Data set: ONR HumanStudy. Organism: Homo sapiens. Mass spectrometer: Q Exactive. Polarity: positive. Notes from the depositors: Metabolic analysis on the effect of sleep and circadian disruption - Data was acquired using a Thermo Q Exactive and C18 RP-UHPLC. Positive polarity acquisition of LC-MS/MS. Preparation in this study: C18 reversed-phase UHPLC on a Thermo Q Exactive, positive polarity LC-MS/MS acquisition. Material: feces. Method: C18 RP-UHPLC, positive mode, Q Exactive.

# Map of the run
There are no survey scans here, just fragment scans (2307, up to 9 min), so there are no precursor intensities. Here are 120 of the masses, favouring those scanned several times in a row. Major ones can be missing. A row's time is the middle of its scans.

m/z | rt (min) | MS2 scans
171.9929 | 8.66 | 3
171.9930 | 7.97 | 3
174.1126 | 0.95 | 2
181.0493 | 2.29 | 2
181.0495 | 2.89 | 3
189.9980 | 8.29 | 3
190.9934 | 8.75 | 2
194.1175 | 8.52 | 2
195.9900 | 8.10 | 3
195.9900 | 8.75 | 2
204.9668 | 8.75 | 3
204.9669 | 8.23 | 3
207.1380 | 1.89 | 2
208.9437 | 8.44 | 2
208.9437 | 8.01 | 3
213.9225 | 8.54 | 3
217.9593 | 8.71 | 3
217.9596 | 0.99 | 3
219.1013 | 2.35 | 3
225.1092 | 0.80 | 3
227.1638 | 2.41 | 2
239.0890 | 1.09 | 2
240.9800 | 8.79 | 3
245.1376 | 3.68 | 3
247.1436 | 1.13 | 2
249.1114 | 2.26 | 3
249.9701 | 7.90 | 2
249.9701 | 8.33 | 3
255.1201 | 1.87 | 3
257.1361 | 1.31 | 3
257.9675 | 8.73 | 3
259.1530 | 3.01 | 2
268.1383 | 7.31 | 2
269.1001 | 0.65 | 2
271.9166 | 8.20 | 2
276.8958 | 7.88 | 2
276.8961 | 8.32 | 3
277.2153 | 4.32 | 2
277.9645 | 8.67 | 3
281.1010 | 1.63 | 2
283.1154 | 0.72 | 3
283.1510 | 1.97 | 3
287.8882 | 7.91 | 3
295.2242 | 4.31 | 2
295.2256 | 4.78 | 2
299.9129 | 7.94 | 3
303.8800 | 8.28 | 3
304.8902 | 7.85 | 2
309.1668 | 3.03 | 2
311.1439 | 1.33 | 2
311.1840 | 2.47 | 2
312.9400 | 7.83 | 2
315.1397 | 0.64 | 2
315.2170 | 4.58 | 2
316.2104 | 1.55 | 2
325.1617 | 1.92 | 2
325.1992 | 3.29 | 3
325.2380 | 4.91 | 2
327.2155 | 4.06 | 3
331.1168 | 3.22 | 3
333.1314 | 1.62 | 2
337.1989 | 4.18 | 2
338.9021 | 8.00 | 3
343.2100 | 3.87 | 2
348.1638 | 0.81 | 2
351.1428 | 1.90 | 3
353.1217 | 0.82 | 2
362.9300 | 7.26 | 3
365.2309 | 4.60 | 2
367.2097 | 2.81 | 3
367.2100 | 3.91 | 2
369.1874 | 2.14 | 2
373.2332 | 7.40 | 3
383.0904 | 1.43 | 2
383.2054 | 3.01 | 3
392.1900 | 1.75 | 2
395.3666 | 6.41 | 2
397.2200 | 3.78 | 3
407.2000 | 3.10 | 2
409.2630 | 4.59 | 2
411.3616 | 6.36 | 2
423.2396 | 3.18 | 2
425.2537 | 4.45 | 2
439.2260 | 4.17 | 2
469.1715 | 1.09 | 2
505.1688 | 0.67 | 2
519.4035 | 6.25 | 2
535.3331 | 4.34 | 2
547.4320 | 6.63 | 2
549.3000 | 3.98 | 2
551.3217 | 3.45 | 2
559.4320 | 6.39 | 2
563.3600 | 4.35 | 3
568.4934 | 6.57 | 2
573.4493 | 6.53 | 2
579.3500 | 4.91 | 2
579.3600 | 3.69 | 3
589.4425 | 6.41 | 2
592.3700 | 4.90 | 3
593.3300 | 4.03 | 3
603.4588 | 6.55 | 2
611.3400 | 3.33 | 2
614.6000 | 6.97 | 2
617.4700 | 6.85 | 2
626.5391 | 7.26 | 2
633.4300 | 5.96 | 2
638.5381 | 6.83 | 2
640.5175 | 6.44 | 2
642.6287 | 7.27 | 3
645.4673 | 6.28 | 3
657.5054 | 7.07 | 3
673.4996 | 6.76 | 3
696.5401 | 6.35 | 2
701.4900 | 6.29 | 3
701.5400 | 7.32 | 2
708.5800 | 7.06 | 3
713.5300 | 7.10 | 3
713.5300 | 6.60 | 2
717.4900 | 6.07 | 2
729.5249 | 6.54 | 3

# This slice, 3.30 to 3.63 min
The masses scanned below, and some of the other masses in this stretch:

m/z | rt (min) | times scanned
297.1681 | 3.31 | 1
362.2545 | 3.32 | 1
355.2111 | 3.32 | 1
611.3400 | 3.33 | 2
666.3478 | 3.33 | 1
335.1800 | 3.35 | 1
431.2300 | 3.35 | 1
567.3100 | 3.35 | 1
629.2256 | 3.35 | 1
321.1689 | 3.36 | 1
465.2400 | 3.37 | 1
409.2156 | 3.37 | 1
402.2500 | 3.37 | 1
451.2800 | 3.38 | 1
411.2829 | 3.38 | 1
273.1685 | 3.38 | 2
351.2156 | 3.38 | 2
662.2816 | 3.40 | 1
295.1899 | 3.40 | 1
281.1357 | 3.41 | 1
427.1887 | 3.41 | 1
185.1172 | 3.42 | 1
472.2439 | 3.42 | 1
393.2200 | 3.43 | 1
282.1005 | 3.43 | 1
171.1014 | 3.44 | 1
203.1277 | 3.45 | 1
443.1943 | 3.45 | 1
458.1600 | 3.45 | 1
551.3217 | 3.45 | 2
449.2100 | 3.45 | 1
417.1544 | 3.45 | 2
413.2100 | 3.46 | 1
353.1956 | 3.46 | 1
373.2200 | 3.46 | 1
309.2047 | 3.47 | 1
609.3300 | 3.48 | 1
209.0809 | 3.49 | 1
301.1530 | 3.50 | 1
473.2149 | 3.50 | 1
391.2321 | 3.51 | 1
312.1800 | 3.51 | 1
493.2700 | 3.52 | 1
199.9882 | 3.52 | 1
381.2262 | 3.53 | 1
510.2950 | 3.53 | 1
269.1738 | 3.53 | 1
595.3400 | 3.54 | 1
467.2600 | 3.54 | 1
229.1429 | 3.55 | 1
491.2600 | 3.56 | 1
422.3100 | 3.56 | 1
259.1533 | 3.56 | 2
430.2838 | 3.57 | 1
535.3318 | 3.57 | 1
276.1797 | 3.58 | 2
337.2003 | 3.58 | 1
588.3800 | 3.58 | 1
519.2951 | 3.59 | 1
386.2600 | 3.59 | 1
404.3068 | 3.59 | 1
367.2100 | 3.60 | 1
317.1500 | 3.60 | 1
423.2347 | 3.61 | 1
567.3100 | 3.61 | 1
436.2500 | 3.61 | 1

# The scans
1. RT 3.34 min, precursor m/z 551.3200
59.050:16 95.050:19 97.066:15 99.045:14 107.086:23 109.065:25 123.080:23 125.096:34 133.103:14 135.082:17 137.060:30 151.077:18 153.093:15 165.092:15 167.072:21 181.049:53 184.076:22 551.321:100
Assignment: Low-mass fragments fit 107.086 C8H11+, 99.045 C5H7O2+, 97.066 C6H9O+, 95.050 C6H7O+, 59.050 C3H7O+.

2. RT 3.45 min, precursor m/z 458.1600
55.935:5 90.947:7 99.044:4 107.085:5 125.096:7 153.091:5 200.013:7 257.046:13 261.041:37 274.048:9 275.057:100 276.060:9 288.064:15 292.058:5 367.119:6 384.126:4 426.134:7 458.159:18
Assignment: Ranked ion formulas (unconfirmed): C24H25FNO7+ 0.12. Low-mass fragments fit 107.085 C8H11+.

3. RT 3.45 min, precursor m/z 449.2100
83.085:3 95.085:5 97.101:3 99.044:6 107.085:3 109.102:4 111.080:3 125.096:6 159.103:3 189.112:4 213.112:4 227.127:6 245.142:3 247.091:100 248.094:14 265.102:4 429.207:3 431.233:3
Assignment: Ranked ion formulas (unconfirmed): C23H33N2O5S+ 0.11. Low-mass fragments fit 95.085 C7H11+.

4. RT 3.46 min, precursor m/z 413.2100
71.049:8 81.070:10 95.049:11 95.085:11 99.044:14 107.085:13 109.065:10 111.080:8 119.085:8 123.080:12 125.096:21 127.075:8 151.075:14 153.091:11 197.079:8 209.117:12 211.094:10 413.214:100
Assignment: C19H34NaO8+; most likely C19H34O8 as [M+Na]+. No structure assigned. This scan alone may not settle the call. (p = 0.75).
Peaks: 71.049 = C4H7O+ | 81.070 = C6H9+ | 95.049 = C6H7O+ | 95.085 = C7H11+ | 99.044 = C5H7O2+ | 107.085 = C8H11+ | 109.065 = C7H9O+ | 111.080 = C7H11O+ | 119.085 = C9H11+ | 127.075 = C7H11O2+ | 151.075 = C9H11O2+ | 153.091 = C9H13O2+ | 197.079 = C8H14NaO4+ | 209.117 = C12H17O3+ | 211.094 = C9H16NaO4+ | 413.214 = C19H34NaO8+ precursor

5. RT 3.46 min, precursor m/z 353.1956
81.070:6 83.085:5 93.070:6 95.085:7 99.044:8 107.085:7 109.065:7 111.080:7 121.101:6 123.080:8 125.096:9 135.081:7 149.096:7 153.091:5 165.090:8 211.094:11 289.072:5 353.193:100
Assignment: Tentative composition C19H29O6+. (p = 0.80).
Peaks: 81.070 = C6H9+ | 83.085 = C6H11+ | 93.070 = C7H9+ | 95.085 = C7H11+ | 99.044 = C5H7O2+ | 107.085 = C8H11+ | 109.065 = C7H9O+ | 111.080 = C7H11O+ | 135.081 = C9H11O+ | 153.091 = C9H13O2+ | 165.090 = C10H13O2+ loss of C9H16O4 | 353.193 = C19H29O6+ precursor

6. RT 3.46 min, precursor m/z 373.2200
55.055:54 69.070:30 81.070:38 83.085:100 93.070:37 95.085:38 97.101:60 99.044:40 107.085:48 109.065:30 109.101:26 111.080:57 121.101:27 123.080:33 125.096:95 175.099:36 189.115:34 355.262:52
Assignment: Tentative composition C19H33O7+. This scan alone may not settle the call. (p = 0.86).
Peaks: 55.055 = C4H7+ | 69.070 = C5H9+ | 81.070 = C6H9+ | 83.085 = C6H11+ | 93.070 = C7H9+ | 95.085 = C7H11+ | 97.101 = C7H13+ | 99.044 = C5H7O2+ | 107.085 = C8H11+ | 109.065 = C7H9O+ | 109.101 = C8H13+ | 111.080 = C7H11O+

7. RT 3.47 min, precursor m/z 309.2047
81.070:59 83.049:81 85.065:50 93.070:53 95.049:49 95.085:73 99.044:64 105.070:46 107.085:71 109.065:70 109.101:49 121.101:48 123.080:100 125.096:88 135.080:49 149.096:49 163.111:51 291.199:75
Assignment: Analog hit: FA 18:3;O2 | [M+H-H2O]+ | delta +15.9949 | +O. That gives C18H29O4+. The scaffold is a hypothesis.
Peaks: 81.070 = C6H9+ | 83.049 = C5H7O+ | 85.065 = C5H9O+ | 93.070 = C7H9+ | 95.049 = C6H7O+ | 95.085 = C7H11+ | 99.044 = C5H7O2+ | 105.070 = C8H9+ | 107.085 = C8H11+ | 109.065 = C7H9O+ | 109.101 = C8H13+ | 135.080 = C9H11O+ loss of C9H18O3 | 163.111 = C11H15O+ loss of C7H14O3

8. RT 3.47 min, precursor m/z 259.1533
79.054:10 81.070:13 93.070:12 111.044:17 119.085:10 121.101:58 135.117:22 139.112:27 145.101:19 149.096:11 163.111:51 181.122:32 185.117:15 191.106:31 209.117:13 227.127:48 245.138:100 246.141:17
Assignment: C13H23O5+; most likely C13H22O5 as [M+H]+. No structure assigned. (p = 0.95).
Peaks: 79.054 = C6H7+ loss of C7H16O5 | 81.070 = C6H9+ loss of C7H14O5 | 93.070 = C7H9+ loss of C6H14O5 | 111.044 = C6H7O2+ loss of C7H16O3 | 119.085 = C9H11+ | 135.117 = C10H15+ loss of C3H8O5 | 139.112 = C9H15O+ loss of C4H8O4 | 145.101 = C11H13+ | 163.111 = C11H15O+ | 181.122 = C11H17O2+ loss of C2H6O3 | 185.117 = C10H17O3+ loss of C3H6O2 | 191.106 = C12H15O2+ | 209.117 = C12H17O3+ | 227.127 = C12H19O4+ loss of CH4O | 245.138 = C12H21O5+ loss of CH2

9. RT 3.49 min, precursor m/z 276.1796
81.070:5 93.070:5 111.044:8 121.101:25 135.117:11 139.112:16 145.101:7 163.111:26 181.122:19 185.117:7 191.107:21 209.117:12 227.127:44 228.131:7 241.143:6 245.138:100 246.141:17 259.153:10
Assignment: Appears at about the same time as scan 8, and the two masses fit one molecule, C13H22O5, as [M+H]+ there and [M+NH4]+ here. That would make the ion C13H26NO5+.
Peaks: 81.070 = C6H9+ loss of C7H17NO5 | 93.070 = C7H9+ | 111.044 = C6H7O2+ | 135.117 = C10H15+ | 139.112 = C9H15O+ loss of C4H11NO4 | 145.101 = C11H13+ | 163.111 = C11H15O+ | 181.122 = C11H17O2+ | 185.117 = C10H17O3+ loss of C3H9NO2 | 191.107 = C12H15O2+ | 209.117 = C12H17O3+ | 227.127 = C12H19O4+ | 241.143 = C13H21O4+ loss of H2O + NH3 | 245.138 = C12H21O5+ loss of CH5N | 259.153 = C13H23O5+ loss of NH3

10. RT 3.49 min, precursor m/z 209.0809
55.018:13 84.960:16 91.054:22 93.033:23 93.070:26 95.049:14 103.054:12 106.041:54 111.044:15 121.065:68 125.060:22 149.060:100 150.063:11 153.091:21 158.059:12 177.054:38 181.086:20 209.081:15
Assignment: The ion is C11H13O4+. This scan alone may not settle the call. (p = 0.98).
Peaks: 55.018 = C3H3O+ loss of C8H10O3 | 91.054 = C7H7+ loss of C4H6O4 | 93.033 = C6H5O+ loss of C5H8O3 | 93.070 = C7H9+ loss of C4H4O4 | 95.049 = C6H7O+ loss of C5H6O3 | 103.054 = C8H7+ loss of C3H6O4 | 111.044 = C6H7O2+ loss of C5H6O2 | 121.065 = C8H9O+ loss of C3H4O3 | 125.060 = C7H9O2+ loss of C4H4O2 | 149.060 = C9H9O2+ loss of C2H4O2 | 153.091 = C9H13O2+ loss of C2O2 | 177.054 = C10H9O3+ loss of CH4O | 181.086 = C10H13O3+ loss of CO | 209.081 = C11H13O4+ precursor

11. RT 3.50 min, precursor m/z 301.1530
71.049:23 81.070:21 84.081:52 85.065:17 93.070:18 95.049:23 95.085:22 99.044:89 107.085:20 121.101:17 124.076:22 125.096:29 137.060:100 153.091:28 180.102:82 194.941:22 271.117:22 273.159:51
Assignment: Ranked ion formulas (unconfirmed): C17H21N2O3+ 0.17. Losses from the precursor: CO to 273.159. Low-mass fragments fit 107.085 C8H11+, 95.085 C7H11+, 93.070 C7H9+, 84.081 C5H10N+, 81.070 C6H9+.

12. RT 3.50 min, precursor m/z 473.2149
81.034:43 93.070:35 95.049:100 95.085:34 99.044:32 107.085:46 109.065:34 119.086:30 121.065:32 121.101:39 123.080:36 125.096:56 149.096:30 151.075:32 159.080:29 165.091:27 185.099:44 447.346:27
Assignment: C26H33O8+; most likely C26H32O8 as [M+H]+. No structure assigned. (p = 0.82).
Peaks: 81.034 = C5H5O+ | 93.070 = C7H9+ | 95.049 = C6H7O+ | 95.085 = C7H11+ | 99.044 = C5H7O2+ | 107.085 = C8H11+ | 109.065 = C7H9O+ | 119.086 = C9H11+ | 121.065 = C8H9O+ | 151.075 = C9H11O2+ | 159.080 = C11H11O+ | 165.091 = C10H13O2+

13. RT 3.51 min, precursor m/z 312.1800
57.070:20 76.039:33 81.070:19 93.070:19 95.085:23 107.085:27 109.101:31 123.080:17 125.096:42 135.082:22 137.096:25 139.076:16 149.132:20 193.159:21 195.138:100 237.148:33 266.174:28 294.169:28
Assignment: The ion is C16H26NO5+. (p = 0.97).
Peaks: 57.070 = C4H9+ | 76.039 = C2H6NO2+ | 81.070 = C6H9+ | 93.070 = C7H9+ | 95.085 = C7H11+ | 107.085 = C8H11+ | 109.101 = C8H13+ | 137.096 = C9H13O+ loss of C7H13NO4 | 139.076 = C8H11O2+ loss of C8H15NO3 | 149.132 = C11H17+ loss of C5H9NO5 | 193.159 = C13H21O+ loss of C3H5NO4 | 195.138 = C12H19O2+ loss of C4H7NO3 | 237.148 = C14H21O3+ loss of C2H5NO2 | 266.174 = C15H24NO3+ loss of CH2O2 | 294.169 = C16H24NO4+ loss of H2O

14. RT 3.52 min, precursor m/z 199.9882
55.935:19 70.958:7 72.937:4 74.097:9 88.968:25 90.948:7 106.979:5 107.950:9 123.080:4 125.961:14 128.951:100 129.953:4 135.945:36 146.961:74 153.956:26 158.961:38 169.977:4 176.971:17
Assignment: Reads as inorganic or metal-containing ion. (p = 0.80)

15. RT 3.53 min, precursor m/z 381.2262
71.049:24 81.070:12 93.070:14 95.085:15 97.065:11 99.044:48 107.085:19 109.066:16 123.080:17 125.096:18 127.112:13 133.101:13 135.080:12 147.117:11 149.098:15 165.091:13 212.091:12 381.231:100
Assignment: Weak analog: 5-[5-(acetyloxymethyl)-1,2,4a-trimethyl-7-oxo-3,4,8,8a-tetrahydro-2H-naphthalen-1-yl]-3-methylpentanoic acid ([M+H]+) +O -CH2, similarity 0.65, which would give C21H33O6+. Ranked ion formulas (unconfirmed): C21H33O6+ 0.42. Low-mass fragments fit 147.117 C11H15+, 133.101 C10H13+, 109.066 C7H9O+, 107.085 C8H11+, 95.085 C7H11+, 93.070 C7H9+, 81.070 C6H9+.

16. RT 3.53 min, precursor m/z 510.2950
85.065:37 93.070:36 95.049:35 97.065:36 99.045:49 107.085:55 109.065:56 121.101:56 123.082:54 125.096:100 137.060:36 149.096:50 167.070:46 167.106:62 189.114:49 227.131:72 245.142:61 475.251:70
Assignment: Tentative composition C23H44NO11+. This scan alone may not settle the call. (p = 0.72).
Peaks: 85.065 = C5H9O+ | 93.070 = C7H9+ | 95.049 = C6H7O+ | 97.065 = C6H9O+ | 99.045 = C5H7O2+ | 107.085 = C8H11+ | 109.065 = C7H9O+ | 137.060 = C8H9O2+ | 167.070 = C9H11O3+ | 167.106 = C10H15O2+ | 475.251 = C23H39O10+ loss of H2O + NH3

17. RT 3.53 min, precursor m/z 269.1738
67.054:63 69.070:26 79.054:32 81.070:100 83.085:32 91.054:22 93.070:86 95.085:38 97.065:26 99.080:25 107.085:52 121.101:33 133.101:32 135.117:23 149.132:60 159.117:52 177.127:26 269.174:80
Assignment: The ion is C15H25O4+. (p = 1.00).
Peaks: 67.054 = C5H7+ | 69.070 = C5H9+ | 79.054 = C6H7+ loss of C9H18O4 | 81.070 = C6H9+ loss of C9H16O4 | 83.085 = C6H11+ loss of C9H14O4 | 91.054 = C7H7+ loss of C8H18O4 | 93.070 = C7H9+ loss of C8H16O4 | 95.085 = C7H11+ loss of C8H14O4 | 97.065 = C6H9O+ loss of C9H16O3 | 99.080 = C6H11O+ loss of C9H14O3 | 107.085 = C8H11+ loss of C7H14O4 | 133.101 = C10H13+ loss of C5H12O4 | 135.117 = C10H15+ loss of C5H10O4 | 149.132 = C11H17+ loss of C4H8O4 | 159.117 = C12H15+ | 177.127 = C12H17O+ loss of C3H8O3 | 269.174 = C15H25O4+ precursor

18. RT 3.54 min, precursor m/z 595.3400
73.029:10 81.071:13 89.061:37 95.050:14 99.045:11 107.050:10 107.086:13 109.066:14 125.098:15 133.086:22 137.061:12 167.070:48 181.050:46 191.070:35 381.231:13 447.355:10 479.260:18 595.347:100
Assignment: Low-mass fragments fit 109.066 C7H9O+, 107.086 C8H11+, 107.050 C7H7O+, 99.045 C5H7O2+, 95.050 C6H7O+, 89.061 C4H9O2+, 81.071 C6H9+, 73.029 C3H5O2+.

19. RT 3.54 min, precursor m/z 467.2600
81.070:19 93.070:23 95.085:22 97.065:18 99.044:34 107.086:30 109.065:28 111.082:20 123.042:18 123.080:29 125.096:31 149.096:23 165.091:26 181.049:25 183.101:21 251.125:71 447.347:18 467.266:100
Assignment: Ranked ion formulas (unconfirmed): C20H39N2O10+ 0.16. Low-mass fragments fit 111.082 C7H11O+, 107.086 C8H11+, 95.085 C7H11+, 93.070 C7H9+, 81.070 C6H9+.

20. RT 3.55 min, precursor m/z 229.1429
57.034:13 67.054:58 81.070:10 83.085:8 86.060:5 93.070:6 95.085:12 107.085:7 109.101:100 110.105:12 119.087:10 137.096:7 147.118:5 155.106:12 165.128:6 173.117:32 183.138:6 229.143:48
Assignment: The ion is C12H21O4+. (p = 1.00).
Peaks: 57.034 = C3H5O+ loss of C9H16O3 | 67.054 = C5H7+ loss of C7H14O4 | 81.070 = C6H9+ loss of C6H12O4 | 83.085 = C6H11+ loss of C6H10O4 | 93.070 = C7H9+ loss of C5H12O4 | 95.085 = C7H11+ loss of C5H10O4 | 107.085 = C8H11+ loss of C4H10O4 | 109.101 = C8H13+ loss of C4H8O4 | 137.096 = C9H13O+ loss of C3H8O3 | 155.106 = C9H15O2+ loss of C3H6O2 | 165.128 = C11H17O+ loss of CH2O2 + H2O | 173.117 = C9H17O3+ loss of C3H4O | 183.138 = C11H19O2+ loss of CH2O2 | 229.143 = C12H21O4+ precursor

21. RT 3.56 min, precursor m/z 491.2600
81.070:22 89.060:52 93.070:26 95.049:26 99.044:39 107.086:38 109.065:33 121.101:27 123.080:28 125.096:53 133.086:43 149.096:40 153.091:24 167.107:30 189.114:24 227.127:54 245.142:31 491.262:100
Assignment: C25H40NaO8+; most likely C25H40O8 as [M+Na]+. No structure assigned. This scan alone may not settle the call. (p = 0.72).
Peaks: 81.070 = C6H9+ | 89.060 = C4H9O2+ | 93.070 = C7H9+ | 95.049 = C6H7O+ | 99.044 = C5H7O2+ | 107.086 = C8H11+ | 109.065 = C7H9O+ | 133.086 = C6H13O3+ | 153.091 = C9H13O2+ | 167.107 = C10H15O2+ | 227.127 = C12H19O4+ | 491.262 = C25H40NaO8+ precursor

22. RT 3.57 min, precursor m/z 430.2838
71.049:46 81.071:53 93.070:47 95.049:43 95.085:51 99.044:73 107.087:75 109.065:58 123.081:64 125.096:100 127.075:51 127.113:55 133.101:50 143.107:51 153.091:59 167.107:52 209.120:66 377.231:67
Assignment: The ion is C22H40NO7+. (p = 0.99).
Peaks: 71.049 = C4H7O+ | 81.071 = C6H9+ | 93.070 = C7H9+ | 95.049 = C6H7O+ | 95.085 = C7H11+ | 99.044 = C5H7O2+ | 107.087 = C8H11+ | 109.065 = C7H9O+ | 127.075 = C7H11O2+ | 133.101 = C10H13+ | 143.107 = C8H15O2+ | 153.091 = C9H13O2+ | 167.107 = C10H15O2+ | 377.231 = C22H33O5+ loss of 2 H2O + NH3

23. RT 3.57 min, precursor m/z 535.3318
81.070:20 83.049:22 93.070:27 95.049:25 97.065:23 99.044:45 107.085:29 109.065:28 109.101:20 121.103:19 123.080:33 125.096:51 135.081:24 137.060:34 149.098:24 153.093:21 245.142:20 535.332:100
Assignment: Low-mass fragments fit 109.101 C8H13+, 107.085 C8H11+, 93.070 C7H9+, 81.070 C6H9+.

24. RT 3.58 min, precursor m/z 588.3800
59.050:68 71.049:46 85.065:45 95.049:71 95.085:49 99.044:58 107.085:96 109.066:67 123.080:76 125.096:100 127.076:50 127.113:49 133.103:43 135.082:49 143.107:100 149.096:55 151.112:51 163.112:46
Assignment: Low-mass fragments fit 109.066 C7H9O+, 107.085 C8H11+, 95.085 C7H11+, 59.050 C3H7O+.

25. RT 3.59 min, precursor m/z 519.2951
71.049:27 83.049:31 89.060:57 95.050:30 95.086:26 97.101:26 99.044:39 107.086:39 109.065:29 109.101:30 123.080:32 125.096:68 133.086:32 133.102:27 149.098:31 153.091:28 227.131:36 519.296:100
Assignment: Low-mass fragments fit 133.102 C10H13+, 109.101 C8H13+, 107.086 C8H11+, 97.101 C7H13+, 95.086 C7H11+, 95.050 C6H7O+, 89.060 C4H9O2+.

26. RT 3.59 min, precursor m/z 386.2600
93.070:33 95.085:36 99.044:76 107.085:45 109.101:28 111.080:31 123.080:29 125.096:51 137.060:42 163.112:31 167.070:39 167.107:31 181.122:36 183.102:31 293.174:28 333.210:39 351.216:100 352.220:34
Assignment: Low-mass fragments fit 109.101 C8H13+, 107.085 C8H11+, 95.085 C7H11+, 93.070 C7H9+.

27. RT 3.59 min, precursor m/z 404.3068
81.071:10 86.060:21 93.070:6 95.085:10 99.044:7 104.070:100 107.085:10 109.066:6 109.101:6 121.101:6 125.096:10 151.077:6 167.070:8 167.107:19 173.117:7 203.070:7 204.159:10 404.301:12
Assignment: Low-mass fragments fit 109.101 C8H13+, 109.066 C7H9O+, 107.085 C8H11+, 104.070 C4H10NO2+, 95.085 C7H11+, 93.070 C7H9+, 86.060 C4H8NO+, 81.071 C6H9+.

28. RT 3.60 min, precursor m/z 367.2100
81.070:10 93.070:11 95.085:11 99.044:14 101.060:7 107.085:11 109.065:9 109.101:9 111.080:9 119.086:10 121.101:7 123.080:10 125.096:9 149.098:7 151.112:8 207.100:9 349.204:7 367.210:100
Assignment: Tentative composition C20H31O6+. (p = 0.67).
Peaks: 81.070 = C6H9+ | 93.070 = C7H9+ | 95.085 = C7H11+ | 99.044 = C5H7O2+ | 101.060 = C5H9O2+ | 107.085 = C8H11+ | 109.065 = C7H9O+ | 109.101 = C8H13+ | 111.080 = C7H11O+ | 119.086 = C9H11+ | 151.112 = C10H15O+ | 207.100 = C12H15O3+ loss of C8H16O3 | 367.210 = C20H31O6+ precursor

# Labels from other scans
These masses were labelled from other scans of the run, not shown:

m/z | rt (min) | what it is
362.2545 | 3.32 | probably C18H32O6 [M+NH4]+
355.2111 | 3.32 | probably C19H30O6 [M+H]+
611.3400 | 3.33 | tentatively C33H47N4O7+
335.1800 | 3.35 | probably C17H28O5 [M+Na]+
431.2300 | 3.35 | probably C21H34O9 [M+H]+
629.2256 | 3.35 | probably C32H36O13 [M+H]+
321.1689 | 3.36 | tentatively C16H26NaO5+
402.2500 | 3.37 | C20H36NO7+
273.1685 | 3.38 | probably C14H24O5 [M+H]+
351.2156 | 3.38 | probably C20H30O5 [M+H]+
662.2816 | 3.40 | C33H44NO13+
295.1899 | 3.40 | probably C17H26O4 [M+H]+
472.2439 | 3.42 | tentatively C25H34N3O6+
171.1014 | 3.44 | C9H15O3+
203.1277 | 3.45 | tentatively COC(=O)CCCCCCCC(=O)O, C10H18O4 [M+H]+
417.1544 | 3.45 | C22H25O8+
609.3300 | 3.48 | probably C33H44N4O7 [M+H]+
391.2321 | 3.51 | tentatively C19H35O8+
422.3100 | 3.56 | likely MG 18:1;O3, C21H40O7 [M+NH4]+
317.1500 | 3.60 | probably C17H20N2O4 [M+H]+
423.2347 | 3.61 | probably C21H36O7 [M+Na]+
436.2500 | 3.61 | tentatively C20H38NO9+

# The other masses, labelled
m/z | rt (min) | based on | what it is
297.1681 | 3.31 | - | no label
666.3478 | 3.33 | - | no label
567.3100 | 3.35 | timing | probably [2M+Na]+ of the molecule that gives 273.1685 (C14H24O5)
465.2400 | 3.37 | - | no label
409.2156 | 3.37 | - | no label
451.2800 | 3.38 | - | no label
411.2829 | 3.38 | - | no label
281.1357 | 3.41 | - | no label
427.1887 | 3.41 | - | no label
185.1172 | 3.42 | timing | probably [M+H-H2O]+ of the molecule that gives 203.1277 (tentatively COC(=O)CCCCCCCC(=O)O)
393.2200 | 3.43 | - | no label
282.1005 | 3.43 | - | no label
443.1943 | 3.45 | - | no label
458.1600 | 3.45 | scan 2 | no label
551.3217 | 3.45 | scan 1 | no label
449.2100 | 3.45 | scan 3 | no label
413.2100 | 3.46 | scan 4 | probably C19H34O8 [M+Na]+
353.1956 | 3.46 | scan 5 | tentatively C19H29O6+
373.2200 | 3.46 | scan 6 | tentatively C19H33O7+
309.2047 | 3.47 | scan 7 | C18H29O4+
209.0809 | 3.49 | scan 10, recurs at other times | probably C11H13O4+ (perhaps background, or a peak's tail)
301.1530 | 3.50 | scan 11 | no label
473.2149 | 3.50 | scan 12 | probably C26H32O8 [M+H]+
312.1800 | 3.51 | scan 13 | C16H26NO5+
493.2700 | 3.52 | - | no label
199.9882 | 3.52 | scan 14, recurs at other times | probably an inorganic or metal-containing ion (perhaps background, or a peak's tail)
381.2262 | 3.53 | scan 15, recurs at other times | no label (perhaps background, or a peak's tail)
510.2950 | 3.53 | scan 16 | tentatively C23H44NO11+
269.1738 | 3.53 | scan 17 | C15H25O4+
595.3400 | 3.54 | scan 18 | no label
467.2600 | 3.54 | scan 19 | no label
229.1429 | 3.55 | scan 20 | C12H21O4+
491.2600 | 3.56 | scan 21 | probably C25H40O8 [M+Na]+
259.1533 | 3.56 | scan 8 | probably C13H22O5 [M+H]+
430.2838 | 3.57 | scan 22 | C22H40NO7+
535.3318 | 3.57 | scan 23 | no label
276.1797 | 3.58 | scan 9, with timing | probably [M+NH4]+ of the molecule that gives 259.1533 (C13H22O5)
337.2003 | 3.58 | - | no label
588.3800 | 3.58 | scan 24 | no label
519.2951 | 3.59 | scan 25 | no label
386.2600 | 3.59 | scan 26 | no label
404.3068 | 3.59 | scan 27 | no label
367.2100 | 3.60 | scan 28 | tentatively C20H31O6+
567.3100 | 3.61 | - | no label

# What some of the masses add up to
- At 3.38 min, 2 masses probably come from one molecule, C14H24O5: 273.1685 [M+H]+ and 567.3100 [2M+Na]+.
- At 3.45 min, 2 masses probably come from one molecule, tentatively COC(=O)CCCCCCCC(=O)O (C10H18O4): 203.1277 [M+H]+ and 185.1172 [M+H-H2O]+.
- At 3.56 min, 2 masses probably come from one molecule, C13H22O5: 259.1533 [M+H]+ and 276.1797 [M+NH4]+.